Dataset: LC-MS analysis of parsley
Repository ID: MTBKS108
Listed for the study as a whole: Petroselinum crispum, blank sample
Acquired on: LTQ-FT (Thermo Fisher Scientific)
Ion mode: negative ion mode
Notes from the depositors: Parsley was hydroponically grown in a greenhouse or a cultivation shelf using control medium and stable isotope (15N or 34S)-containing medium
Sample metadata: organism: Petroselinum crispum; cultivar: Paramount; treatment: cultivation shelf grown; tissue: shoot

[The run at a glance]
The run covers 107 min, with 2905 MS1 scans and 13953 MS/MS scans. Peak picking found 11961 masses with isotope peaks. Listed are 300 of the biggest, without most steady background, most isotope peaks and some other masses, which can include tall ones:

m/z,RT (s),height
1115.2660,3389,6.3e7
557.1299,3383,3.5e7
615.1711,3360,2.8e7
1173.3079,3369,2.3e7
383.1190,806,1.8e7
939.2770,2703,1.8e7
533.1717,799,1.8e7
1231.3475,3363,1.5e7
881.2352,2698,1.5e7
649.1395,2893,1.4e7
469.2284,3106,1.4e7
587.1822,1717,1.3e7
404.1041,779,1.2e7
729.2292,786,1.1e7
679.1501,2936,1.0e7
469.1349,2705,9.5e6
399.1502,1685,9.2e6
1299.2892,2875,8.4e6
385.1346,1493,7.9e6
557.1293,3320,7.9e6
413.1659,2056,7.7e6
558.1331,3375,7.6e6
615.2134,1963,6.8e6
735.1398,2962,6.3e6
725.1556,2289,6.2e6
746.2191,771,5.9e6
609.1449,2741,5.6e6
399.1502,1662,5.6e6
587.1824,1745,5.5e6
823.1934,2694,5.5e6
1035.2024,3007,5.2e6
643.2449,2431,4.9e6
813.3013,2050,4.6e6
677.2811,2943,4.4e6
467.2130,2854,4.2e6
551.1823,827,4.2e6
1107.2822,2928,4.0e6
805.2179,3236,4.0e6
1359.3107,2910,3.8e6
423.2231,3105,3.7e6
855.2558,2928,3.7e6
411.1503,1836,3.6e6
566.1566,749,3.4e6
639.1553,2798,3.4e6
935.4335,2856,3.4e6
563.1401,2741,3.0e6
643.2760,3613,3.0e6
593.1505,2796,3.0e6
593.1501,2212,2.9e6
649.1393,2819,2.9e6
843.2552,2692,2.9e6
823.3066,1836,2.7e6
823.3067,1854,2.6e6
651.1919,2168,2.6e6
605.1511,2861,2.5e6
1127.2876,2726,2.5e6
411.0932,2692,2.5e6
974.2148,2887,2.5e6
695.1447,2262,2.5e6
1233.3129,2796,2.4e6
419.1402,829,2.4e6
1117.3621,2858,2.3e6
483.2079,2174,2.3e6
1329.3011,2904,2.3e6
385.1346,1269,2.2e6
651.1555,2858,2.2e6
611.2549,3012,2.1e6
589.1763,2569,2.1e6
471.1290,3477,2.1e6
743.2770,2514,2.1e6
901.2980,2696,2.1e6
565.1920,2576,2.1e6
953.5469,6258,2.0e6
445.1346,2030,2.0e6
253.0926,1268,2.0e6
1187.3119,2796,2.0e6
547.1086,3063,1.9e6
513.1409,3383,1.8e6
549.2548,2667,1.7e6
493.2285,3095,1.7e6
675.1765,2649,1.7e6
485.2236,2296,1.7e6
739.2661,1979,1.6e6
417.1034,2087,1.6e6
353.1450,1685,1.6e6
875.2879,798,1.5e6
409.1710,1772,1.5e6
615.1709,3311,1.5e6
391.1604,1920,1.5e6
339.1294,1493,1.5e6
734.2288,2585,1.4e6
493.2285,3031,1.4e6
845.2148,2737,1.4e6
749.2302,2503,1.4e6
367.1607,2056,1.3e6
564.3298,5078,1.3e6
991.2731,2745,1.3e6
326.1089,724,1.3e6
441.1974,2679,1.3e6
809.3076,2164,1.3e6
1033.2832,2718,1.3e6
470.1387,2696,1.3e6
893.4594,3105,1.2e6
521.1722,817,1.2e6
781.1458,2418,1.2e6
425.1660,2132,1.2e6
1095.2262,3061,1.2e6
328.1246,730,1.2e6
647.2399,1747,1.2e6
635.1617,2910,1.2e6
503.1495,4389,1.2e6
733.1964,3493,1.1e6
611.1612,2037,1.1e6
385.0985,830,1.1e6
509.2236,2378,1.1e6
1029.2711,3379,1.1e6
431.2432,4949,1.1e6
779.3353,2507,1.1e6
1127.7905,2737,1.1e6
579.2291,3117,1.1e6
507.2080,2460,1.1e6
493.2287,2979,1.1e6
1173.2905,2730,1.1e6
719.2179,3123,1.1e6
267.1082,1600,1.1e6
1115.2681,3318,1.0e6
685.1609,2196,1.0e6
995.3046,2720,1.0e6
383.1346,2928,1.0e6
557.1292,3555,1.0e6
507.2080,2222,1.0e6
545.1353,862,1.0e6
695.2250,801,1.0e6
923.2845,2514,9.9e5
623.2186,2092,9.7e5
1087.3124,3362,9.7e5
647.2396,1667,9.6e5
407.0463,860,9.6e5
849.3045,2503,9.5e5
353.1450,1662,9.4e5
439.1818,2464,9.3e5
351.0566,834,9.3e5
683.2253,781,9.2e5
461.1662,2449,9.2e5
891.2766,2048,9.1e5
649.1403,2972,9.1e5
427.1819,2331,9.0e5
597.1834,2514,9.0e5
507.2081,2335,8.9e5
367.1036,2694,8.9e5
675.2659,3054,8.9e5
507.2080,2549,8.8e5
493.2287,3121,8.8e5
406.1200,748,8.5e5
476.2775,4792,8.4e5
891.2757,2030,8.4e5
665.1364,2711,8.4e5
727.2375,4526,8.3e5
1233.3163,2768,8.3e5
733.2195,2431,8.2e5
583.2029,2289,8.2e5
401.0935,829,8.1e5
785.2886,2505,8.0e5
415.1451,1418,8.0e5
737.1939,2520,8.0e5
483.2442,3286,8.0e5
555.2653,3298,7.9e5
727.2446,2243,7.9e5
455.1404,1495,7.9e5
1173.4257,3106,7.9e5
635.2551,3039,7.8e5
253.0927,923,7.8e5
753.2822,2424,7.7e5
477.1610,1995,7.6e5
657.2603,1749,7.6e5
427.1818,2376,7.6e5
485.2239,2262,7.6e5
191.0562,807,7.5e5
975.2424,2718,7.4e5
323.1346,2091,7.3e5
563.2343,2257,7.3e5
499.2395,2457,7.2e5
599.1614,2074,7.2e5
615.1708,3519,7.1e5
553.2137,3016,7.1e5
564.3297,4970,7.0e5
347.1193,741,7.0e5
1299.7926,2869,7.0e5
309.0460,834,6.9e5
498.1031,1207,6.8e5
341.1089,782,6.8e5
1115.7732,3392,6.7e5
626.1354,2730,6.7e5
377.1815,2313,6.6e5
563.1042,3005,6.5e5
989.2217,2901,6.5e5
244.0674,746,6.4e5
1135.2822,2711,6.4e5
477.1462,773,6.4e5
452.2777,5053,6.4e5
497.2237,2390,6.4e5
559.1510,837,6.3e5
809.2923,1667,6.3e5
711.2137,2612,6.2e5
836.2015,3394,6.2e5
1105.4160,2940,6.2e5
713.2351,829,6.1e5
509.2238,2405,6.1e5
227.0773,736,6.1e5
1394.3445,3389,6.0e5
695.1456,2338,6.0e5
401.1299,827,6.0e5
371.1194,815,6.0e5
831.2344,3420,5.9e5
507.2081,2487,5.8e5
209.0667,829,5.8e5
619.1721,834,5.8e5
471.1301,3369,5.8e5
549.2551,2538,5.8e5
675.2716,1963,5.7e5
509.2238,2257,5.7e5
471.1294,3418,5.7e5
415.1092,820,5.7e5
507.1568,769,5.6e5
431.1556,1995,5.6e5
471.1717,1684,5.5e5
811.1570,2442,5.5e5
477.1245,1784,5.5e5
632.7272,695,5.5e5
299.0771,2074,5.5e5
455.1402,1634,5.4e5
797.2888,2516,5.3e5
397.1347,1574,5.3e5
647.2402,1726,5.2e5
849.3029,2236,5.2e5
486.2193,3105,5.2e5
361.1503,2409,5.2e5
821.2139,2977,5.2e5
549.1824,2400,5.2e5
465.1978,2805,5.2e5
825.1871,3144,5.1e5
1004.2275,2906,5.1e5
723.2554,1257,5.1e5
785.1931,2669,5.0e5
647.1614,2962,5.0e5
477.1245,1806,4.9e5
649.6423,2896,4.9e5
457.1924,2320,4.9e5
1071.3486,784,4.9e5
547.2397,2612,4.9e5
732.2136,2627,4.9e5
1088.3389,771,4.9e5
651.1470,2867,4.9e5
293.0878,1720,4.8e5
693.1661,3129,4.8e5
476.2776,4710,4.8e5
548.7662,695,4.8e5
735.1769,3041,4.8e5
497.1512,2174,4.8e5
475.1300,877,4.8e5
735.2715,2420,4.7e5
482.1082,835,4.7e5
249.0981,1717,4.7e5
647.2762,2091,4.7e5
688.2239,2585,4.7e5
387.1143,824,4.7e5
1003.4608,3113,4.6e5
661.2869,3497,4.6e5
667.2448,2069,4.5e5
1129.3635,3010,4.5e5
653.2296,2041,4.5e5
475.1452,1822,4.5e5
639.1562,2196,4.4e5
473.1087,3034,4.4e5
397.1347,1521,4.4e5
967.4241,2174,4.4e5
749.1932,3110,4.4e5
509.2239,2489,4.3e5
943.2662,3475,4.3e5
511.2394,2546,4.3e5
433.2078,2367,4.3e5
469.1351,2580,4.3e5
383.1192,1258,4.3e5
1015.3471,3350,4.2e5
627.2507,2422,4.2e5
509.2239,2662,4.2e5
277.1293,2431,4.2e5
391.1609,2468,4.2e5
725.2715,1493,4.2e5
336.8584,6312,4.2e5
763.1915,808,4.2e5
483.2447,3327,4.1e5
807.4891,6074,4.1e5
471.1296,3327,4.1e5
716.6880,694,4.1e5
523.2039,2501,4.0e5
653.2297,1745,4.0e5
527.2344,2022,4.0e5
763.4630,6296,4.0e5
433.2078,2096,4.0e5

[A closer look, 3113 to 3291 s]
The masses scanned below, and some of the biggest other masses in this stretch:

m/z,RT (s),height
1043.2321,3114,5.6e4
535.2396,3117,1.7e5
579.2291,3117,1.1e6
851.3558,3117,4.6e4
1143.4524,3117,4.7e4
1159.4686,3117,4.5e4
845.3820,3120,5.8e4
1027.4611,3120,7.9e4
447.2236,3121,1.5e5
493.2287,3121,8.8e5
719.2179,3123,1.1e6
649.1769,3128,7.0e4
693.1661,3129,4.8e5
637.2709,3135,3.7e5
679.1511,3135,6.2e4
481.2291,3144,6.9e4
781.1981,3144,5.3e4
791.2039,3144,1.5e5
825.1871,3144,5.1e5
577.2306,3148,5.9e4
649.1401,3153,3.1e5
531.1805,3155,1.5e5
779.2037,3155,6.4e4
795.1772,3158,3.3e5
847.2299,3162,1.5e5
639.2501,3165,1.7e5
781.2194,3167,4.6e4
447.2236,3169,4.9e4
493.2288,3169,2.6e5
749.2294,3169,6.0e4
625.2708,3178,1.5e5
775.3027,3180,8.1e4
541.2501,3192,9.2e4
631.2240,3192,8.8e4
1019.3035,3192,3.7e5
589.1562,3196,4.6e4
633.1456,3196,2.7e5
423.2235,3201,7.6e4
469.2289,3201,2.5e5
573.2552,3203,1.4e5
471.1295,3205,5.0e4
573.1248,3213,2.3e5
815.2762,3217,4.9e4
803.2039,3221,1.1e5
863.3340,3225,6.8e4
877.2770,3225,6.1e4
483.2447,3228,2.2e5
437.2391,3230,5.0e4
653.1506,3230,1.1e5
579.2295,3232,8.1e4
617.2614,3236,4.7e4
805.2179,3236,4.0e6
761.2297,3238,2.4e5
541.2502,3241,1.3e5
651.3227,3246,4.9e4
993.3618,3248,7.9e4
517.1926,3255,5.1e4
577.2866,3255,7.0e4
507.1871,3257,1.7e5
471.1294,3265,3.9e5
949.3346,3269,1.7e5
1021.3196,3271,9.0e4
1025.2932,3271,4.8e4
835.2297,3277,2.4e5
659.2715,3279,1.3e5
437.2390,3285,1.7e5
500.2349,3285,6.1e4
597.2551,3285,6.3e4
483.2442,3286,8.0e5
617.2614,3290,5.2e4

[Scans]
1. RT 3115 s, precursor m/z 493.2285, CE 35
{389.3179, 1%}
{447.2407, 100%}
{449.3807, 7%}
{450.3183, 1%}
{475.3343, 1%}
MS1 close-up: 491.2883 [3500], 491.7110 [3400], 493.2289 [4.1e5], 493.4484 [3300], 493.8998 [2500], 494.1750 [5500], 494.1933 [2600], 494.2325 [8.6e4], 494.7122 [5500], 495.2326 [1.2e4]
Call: Candidate ion formulas, none certain: C26H37O7S- 0.09. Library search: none.

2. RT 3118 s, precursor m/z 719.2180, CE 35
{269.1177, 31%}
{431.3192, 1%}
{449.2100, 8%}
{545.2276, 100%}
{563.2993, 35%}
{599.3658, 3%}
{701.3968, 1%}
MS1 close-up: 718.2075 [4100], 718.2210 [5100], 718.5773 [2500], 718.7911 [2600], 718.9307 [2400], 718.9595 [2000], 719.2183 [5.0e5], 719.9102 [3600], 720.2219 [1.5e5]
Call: Ion formula probably C34H39O17-. A better scan would help confirm this.

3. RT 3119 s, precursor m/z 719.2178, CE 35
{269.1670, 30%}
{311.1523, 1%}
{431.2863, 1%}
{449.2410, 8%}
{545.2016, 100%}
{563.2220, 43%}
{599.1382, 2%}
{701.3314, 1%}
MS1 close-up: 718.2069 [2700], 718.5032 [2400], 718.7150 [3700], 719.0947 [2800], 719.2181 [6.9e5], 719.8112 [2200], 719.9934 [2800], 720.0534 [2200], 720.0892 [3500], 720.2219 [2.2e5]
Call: Ion formula probably C34H39O17-. A better scan would help confirm this. Estimated probability 0.79.
Peaks: 545.2016: C28H33O11- (loss of C6H6O6)

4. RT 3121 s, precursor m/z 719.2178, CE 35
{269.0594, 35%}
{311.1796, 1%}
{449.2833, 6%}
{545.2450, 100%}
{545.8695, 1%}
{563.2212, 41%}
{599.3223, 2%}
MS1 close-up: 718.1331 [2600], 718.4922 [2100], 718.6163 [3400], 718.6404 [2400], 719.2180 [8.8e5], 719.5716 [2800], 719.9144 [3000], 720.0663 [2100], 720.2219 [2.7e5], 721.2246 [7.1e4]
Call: Ion formula probably C34H39O17-. A better scan would help confirm this. Some main peaks are unassigned, so the spectrum may be mixed.

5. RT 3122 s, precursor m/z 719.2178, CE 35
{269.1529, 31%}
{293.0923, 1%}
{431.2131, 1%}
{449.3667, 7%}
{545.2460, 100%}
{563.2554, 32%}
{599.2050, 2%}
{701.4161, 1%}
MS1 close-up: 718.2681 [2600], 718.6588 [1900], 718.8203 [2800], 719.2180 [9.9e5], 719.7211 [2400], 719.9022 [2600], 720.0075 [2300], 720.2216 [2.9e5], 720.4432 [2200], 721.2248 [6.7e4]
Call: Ion formula probably C34H39O17-. A better scan would help confirm this. Some main peaks are unassigned, so the spectrum may be mixed.

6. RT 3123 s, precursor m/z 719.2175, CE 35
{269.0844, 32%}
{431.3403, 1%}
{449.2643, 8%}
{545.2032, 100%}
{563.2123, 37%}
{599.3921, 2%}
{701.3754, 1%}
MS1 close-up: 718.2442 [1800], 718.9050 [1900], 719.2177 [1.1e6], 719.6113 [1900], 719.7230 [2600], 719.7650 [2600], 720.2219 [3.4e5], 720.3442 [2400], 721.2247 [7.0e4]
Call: Ion formula probably C34H39O17-. A better scan would help confirm this. Estimated probability 0.79.
Peaks: 545.2032: C28H33O11- (loss of C6H6O6) | 563.2123: C28H35O12- (loss of C6H4O5)

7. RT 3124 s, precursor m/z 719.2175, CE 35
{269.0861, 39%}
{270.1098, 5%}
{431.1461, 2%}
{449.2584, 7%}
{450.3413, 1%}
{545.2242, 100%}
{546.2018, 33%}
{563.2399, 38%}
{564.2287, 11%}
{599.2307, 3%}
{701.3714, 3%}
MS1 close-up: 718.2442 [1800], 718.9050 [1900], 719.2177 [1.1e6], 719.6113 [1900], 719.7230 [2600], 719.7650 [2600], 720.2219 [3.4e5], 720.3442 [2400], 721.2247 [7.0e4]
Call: Ion formula probably C34H39O17-. A better scan would help confirm this.

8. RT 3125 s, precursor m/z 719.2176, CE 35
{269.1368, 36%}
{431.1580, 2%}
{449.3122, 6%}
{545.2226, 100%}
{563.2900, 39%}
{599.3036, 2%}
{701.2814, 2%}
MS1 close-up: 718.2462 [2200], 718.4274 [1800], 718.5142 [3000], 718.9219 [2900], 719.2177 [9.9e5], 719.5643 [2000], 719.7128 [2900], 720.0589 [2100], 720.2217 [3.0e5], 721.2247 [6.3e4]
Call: Ion formula probably C34H39O17-. A better scan would help confirm this.

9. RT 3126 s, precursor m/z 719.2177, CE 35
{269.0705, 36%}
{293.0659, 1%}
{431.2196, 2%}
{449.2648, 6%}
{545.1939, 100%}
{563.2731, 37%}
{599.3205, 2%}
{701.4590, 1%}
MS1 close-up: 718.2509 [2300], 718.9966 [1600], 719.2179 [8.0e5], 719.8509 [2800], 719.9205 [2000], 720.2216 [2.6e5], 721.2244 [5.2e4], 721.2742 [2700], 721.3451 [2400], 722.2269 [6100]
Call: Ion formula probably C34H39O17-. A better scan would help confirm this. Some main peaks are unassigned, so the spectrum may be mixed.

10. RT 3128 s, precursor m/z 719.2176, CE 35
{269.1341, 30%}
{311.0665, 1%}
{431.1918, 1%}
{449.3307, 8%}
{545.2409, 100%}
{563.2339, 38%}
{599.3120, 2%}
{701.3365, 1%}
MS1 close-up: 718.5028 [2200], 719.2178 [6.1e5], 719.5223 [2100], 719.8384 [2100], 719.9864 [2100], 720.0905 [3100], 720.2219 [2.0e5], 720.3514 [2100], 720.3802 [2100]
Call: Ion formula probably C34H39O17-. A better scan would help confirm this.

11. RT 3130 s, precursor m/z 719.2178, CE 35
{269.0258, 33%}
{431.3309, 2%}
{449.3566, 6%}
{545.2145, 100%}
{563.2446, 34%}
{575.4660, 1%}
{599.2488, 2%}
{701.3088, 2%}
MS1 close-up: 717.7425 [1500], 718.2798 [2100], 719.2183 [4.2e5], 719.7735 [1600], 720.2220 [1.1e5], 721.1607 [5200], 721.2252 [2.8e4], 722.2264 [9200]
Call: Ion formula probably C34H39O17-. A better scan would help confirm this.

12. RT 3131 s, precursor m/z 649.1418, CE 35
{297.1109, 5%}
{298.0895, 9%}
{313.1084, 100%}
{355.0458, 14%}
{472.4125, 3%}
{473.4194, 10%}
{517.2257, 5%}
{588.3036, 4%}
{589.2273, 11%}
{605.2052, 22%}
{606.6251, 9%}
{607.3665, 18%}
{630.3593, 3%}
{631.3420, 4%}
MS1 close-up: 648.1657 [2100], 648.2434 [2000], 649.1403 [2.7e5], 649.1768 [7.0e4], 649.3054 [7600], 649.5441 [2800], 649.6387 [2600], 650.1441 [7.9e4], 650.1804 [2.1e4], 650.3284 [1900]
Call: Candidate ion formulas, none certain: C29H29O17- 0.48. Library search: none.

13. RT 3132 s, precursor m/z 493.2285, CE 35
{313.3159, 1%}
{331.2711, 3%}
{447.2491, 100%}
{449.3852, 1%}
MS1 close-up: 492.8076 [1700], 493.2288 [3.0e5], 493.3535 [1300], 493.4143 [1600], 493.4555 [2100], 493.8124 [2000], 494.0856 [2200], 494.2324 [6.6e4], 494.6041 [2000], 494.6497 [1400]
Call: Ion formula probably C22H37O12-. A better scan would help confirm this. Some main peaks are unassigned, so the spectrum may be mixed.

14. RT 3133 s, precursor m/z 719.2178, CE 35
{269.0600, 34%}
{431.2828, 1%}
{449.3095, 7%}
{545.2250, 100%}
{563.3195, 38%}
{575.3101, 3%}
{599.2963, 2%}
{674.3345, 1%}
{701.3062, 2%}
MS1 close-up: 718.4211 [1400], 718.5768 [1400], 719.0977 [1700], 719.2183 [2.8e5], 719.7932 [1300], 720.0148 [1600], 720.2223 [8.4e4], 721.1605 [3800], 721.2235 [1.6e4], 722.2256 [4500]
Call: Ion formula probably C34H39O17-. A better scan would help confirm this.

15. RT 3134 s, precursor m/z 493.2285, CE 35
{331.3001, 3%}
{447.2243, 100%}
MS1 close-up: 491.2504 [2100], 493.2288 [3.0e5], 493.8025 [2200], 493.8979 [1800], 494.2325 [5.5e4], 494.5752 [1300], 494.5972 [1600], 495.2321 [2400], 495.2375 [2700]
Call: Ion formula probably C22H37O12-. A better scan would help confirm this. Estimated probability 0.89.
Peaks: 447.2243: C21H35O10- (loss of CH2O2)

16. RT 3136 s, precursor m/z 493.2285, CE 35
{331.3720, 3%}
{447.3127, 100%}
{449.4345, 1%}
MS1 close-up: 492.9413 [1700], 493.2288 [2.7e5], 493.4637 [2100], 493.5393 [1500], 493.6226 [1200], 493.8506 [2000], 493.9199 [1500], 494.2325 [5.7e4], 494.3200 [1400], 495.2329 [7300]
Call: Ion formula probably C22H37O12-. A better scan would help confirm this. Some main peaks are unassigned, so the spectrum may be mixed.

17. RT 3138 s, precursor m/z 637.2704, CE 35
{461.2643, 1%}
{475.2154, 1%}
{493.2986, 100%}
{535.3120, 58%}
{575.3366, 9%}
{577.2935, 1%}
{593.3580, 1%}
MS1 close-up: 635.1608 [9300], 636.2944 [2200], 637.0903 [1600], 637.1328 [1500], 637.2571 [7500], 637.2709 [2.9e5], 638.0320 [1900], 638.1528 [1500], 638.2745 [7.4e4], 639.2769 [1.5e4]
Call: Candidate ion formulas, none certain: C39H39F2N2O2S- 0.39; C36H40F3N2O3S- 0.26. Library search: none.

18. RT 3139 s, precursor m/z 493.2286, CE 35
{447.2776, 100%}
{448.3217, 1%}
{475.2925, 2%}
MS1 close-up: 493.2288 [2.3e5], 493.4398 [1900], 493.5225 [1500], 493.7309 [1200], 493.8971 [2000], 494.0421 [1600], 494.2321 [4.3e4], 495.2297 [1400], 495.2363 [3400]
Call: Ion formula probably C22H37O12-. A better scan would help confirm this. Some main peaks are unassigned, so the spectrum may be mixed.

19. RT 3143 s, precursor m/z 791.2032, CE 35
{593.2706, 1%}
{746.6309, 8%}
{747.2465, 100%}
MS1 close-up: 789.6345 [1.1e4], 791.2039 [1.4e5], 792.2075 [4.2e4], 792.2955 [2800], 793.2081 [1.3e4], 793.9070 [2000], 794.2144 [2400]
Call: Ion formula probably C36H39O20-. A better scan would help confirm this. Some main peaks are unassigned, so the spectrum may be mixed.

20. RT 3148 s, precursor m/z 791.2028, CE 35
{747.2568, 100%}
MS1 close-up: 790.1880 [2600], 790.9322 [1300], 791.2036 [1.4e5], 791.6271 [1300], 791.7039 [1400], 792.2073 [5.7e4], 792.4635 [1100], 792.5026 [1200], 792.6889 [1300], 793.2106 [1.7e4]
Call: Ion formula probably C36H39O20-. A better scan would help confirm this. Some main peaks are unassigned, so the spectrum may be mixed.

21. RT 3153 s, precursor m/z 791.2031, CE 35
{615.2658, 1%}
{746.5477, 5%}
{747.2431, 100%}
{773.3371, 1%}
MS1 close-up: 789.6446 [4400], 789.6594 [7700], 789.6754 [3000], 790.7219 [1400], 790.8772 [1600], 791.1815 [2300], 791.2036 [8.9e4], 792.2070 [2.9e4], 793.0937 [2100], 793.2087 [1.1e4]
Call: Ion formula probably C36H39O20-. A better scan would help confirm this. Some main peaks are unassigned, so the spectrum may be mixed.

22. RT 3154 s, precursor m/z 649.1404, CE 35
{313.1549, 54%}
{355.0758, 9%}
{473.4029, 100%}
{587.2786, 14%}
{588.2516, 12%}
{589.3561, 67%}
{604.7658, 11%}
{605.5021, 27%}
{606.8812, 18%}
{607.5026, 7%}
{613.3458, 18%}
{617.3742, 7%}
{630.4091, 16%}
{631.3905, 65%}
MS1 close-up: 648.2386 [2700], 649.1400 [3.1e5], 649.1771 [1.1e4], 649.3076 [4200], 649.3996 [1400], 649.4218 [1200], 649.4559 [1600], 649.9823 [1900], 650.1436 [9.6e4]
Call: Ion formula probably C29H29O17-. Some main peaks are unassigned, so the spectrum may be mixed.

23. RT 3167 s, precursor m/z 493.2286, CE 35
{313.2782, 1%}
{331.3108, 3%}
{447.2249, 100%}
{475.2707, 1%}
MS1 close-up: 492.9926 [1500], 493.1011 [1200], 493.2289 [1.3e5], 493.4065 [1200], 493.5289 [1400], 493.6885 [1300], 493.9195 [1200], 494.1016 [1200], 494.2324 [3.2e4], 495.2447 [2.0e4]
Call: The ion is C22H37O12-. Estimated probability 0.96.
Peaks: 447.2249: C21H35O10- (loss of CH2O2)

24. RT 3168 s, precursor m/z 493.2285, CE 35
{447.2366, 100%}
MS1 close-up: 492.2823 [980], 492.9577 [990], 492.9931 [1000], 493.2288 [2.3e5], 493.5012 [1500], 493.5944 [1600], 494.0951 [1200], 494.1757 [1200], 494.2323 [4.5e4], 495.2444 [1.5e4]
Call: The ion is C22H37O12-. A better scan would help confirm this. Some main peaks are unassigned, so the spectrum may be mixed.

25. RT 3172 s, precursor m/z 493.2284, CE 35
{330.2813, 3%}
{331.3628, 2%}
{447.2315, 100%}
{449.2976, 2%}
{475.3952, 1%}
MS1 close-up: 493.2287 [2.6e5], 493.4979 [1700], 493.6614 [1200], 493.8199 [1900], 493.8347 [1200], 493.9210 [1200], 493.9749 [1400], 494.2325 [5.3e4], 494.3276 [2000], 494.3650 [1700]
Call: Ion formula probably C22H37O12-. A better scan would help confirm this. Some main peaks are unassigned, so the spectrum may be mixed.

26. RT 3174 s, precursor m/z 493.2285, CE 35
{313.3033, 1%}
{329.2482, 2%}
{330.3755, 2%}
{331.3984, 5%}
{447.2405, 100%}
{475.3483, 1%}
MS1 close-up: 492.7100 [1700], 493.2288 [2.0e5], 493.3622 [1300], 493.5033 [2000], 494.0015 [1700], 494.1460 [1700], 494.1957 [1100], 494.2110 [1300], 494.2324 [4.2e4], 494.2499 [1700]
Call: Ion formula probably C22H37O12-. A better scan would help confirm this. Some main peaks are unassigned, so the spectrum may be mixed.

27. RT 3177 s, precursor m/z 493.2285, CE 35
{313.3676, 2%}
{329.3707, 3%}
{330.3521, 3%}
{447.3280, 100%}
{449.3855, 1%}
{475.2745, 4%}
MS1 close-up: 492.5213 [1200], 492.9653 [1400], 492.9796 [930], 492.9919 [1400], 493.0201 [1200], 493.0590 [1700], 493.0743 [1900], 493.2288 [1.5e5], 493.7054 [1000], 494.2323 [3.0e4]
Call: Ion formula probably C22H37O12-. A better scan would help confirm this. Some main peaks are unassigned, so the spectrum may be mixed.

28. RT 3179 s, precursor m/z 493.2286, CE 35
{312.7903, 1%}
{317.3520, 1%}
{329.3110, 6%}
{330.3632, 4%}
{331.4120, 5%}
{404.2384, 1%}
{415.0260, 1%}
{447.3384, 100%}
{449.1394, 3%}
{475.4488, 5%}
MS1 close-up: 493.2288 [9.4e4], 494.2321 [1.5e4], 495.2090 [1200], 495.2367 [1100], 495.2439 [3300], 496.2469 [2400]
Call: Ion formula probably C22H37O12-. A better scan would help confirm this. Some main peaks are unassigned, so the spectrum may be mixed.

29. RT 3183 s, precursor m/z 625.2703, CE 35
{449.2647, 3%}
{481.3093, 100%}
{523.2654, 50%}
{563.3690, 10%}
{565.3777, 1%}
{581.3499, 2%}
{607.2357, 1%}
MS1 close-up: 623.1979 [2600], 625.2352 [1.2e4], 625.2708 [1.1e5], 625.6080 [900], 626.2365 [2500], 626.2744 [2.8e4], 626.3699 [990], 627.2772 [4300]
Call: Candidate ion formulas, none certain: C35H40F3N2O3S- 0.29. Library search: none.

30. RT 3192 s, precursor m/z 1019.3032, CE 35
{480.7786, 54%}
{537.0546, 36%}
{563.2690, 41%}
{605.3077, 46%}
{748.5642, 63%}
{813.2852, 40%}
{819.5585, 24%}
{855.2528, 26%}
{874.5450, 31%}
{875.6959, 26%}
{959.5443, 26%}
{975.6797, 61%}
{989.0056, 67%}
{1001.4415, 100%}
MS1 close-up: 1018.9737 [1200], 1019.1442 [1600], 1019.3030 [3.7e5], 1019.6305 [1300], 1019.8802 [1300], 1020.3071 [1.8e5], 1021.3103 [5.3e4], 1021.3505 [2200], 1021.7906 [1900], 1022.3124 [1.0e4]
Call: Ion formula probably C47H55O25-. Some main peaks are unassigned, so the spectrum may be mixed.

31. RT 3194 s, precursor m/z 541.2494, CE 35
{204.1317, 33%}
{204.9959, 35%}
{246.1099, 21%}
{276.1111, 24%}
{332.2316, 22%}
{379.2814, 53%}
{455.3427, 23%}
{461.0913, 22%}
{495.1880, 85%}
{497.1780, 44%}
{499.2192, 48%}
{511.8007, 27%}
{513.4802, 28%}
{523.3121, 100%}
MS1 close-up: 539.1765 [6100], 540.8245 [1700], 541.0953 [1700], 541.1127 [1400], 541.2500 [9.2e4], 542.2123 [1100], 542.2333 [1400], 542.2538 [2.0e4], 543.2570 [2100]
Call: Ion formula probably C23H41O14-. A better scan would help confirm this. Some main peaks are unassigned, so the spectrum may be mixed.

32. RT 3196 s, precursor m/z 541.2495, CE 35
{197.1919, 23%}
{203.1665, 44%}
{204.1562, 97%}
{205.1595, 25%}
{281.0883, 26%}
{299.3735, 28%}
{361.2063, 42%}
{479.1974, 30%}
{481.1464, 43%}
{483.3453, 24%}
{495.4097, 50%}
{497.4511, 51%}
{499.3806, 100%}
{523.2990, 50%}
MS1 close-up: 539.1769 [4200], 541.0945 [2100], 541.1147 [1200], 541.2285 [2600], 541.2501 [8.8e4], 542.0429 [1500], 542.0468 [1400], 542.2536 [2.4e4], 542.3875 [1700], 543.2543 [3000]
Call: Ion formula probably C23H41O14-. A better scan would help confirm this. Some main peaks are unassigned, so the spectrum may be mixed.

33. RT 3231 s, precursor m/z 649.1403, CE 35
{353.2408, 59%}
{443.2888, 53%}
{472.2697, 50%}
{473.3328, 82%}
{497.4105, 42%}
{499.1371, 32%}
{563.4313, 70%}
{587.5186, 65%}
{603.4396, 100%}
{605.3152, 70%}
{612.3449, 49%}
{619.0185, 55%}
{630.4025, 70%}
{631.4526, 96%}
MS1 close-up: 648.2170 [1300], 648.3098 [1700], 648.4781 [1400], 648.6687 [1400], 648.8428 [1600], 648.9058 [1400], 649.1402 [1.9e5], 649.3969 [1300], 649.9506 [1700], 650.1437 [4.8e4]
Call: Ion formula probably C29H29O17-. Some main peaks are unassigned, so the spectrum may be mixed.

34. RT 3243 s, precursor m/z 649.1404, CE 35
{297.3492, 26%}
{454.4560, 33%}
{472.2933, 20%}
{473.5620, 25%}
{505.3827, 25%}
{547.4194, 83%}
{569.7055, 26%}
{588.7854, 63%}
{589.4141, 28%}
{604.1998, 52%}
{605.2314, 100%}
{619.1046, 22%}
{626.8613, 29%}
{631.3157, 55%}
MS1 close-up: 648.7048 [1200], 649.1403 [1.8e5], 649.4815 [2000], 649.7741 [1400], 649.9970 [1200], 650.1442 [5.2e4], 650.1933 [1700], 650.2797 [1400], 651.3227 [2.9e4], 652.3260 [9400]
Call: Ion formula probably C29H29O17-. Some main peaks are unassigned, so the spectrum may be mixed.

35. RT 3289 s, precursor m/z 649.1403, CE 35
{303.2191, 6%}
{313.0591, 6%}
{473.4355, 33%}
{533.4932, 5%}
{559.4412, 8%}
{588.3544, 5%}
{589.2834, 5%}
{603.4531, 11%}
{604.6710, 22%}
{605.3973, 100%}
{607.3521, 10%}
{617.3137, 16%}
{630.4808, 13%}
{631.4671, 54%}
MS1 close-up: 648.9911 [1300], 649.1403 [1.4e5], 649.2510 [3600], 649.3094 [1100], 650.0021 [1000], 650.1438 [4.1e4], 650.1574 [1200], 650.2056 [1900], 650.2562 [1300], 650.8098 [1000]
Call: Ion formula probably C29H29O17-. Some main peaks are unassigned, so the spectrum may be mixed.

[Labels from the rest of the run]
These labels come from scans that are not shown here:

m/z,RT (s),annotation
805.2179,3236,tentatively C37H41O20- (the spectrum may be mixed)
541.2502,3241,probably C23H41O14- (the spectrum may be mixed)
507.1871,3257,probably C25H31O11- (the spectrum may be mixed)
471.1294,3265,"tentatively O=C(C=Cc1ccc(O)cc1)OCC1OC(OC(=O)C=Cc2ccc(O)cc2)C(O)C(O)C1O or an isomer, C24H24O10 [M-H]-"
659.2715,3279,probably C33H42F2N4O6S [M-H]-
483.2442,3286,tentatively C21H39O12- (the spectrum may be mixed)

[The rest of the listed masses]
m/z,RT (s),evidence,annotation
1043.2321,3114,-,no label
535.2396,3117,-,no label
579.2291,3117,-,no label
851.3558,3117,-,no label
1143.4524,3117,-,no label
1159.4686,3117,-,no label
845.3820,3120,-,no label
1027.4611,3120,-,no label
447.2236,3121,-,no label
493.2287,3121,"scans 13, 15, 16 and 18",tentatively C22H37O12- (the spectrum may be mixed)
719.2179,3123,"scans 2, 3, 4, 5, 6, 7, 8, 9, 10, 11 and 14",tentatively C34H39O17-
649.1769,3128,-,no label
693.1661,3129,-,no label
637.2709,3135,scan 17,no label
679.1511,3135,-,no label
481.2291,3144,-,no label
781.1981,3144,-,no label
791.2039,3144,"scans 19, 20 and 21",tentatively C36H39O20- (the spectrum may be mixed)
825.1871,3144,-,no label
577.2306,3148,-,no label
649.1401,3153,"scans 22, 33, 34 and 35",tentatively C29H29O17- (the spectrum may be mixed)
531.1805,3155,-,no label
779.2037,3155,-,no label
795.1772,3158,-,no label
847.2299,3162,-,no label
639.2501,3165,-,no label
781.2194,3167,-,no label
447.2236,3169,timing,probably an in-source fragment of the molecule that gives 493.2288 (C22H37O12-)
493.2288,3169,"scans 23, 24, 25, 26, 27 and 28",C22H37O12-
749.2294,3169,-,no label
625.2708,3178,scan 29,no label
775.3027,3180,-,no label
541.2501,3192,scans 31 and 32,tentatively C23H41O14- (the spectrum may be mixed)
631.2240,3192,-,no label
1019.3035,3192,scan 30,tentatively C47H55O25- (the spectrum may be mixed)
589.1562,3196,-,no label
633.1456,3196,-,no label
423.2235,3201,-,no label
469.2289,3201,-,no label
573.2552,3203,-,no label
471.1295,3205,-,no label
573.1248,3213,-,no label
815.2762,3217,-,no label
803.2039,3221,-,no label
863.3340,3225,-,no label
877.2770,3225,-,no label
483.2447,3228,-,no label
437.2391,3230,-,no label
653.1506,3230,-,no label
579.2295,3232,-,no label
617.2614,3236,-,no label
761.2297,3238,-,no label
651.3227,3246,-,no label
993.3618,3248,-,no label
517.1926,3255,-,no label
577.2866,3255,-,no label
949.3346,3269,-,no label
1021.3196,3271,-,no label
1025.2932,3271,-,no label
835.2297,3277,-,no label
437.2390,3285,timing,probably [M-H]- of the molecule that gives 483.2442 (tentatively C20H38O10)
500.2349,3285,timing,probably [M+NO3]- of the molecule that gives 483.2442 (tentatively C20H38O10)
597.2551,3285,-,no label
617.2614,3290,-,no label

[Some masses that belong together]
- At 3286 s, 3 masses probably come from one molecule, C20H38O10: 483.2442 [M+HCOO]-, 437.2390 [M-H]- and 500.2349 [M+NO3]-.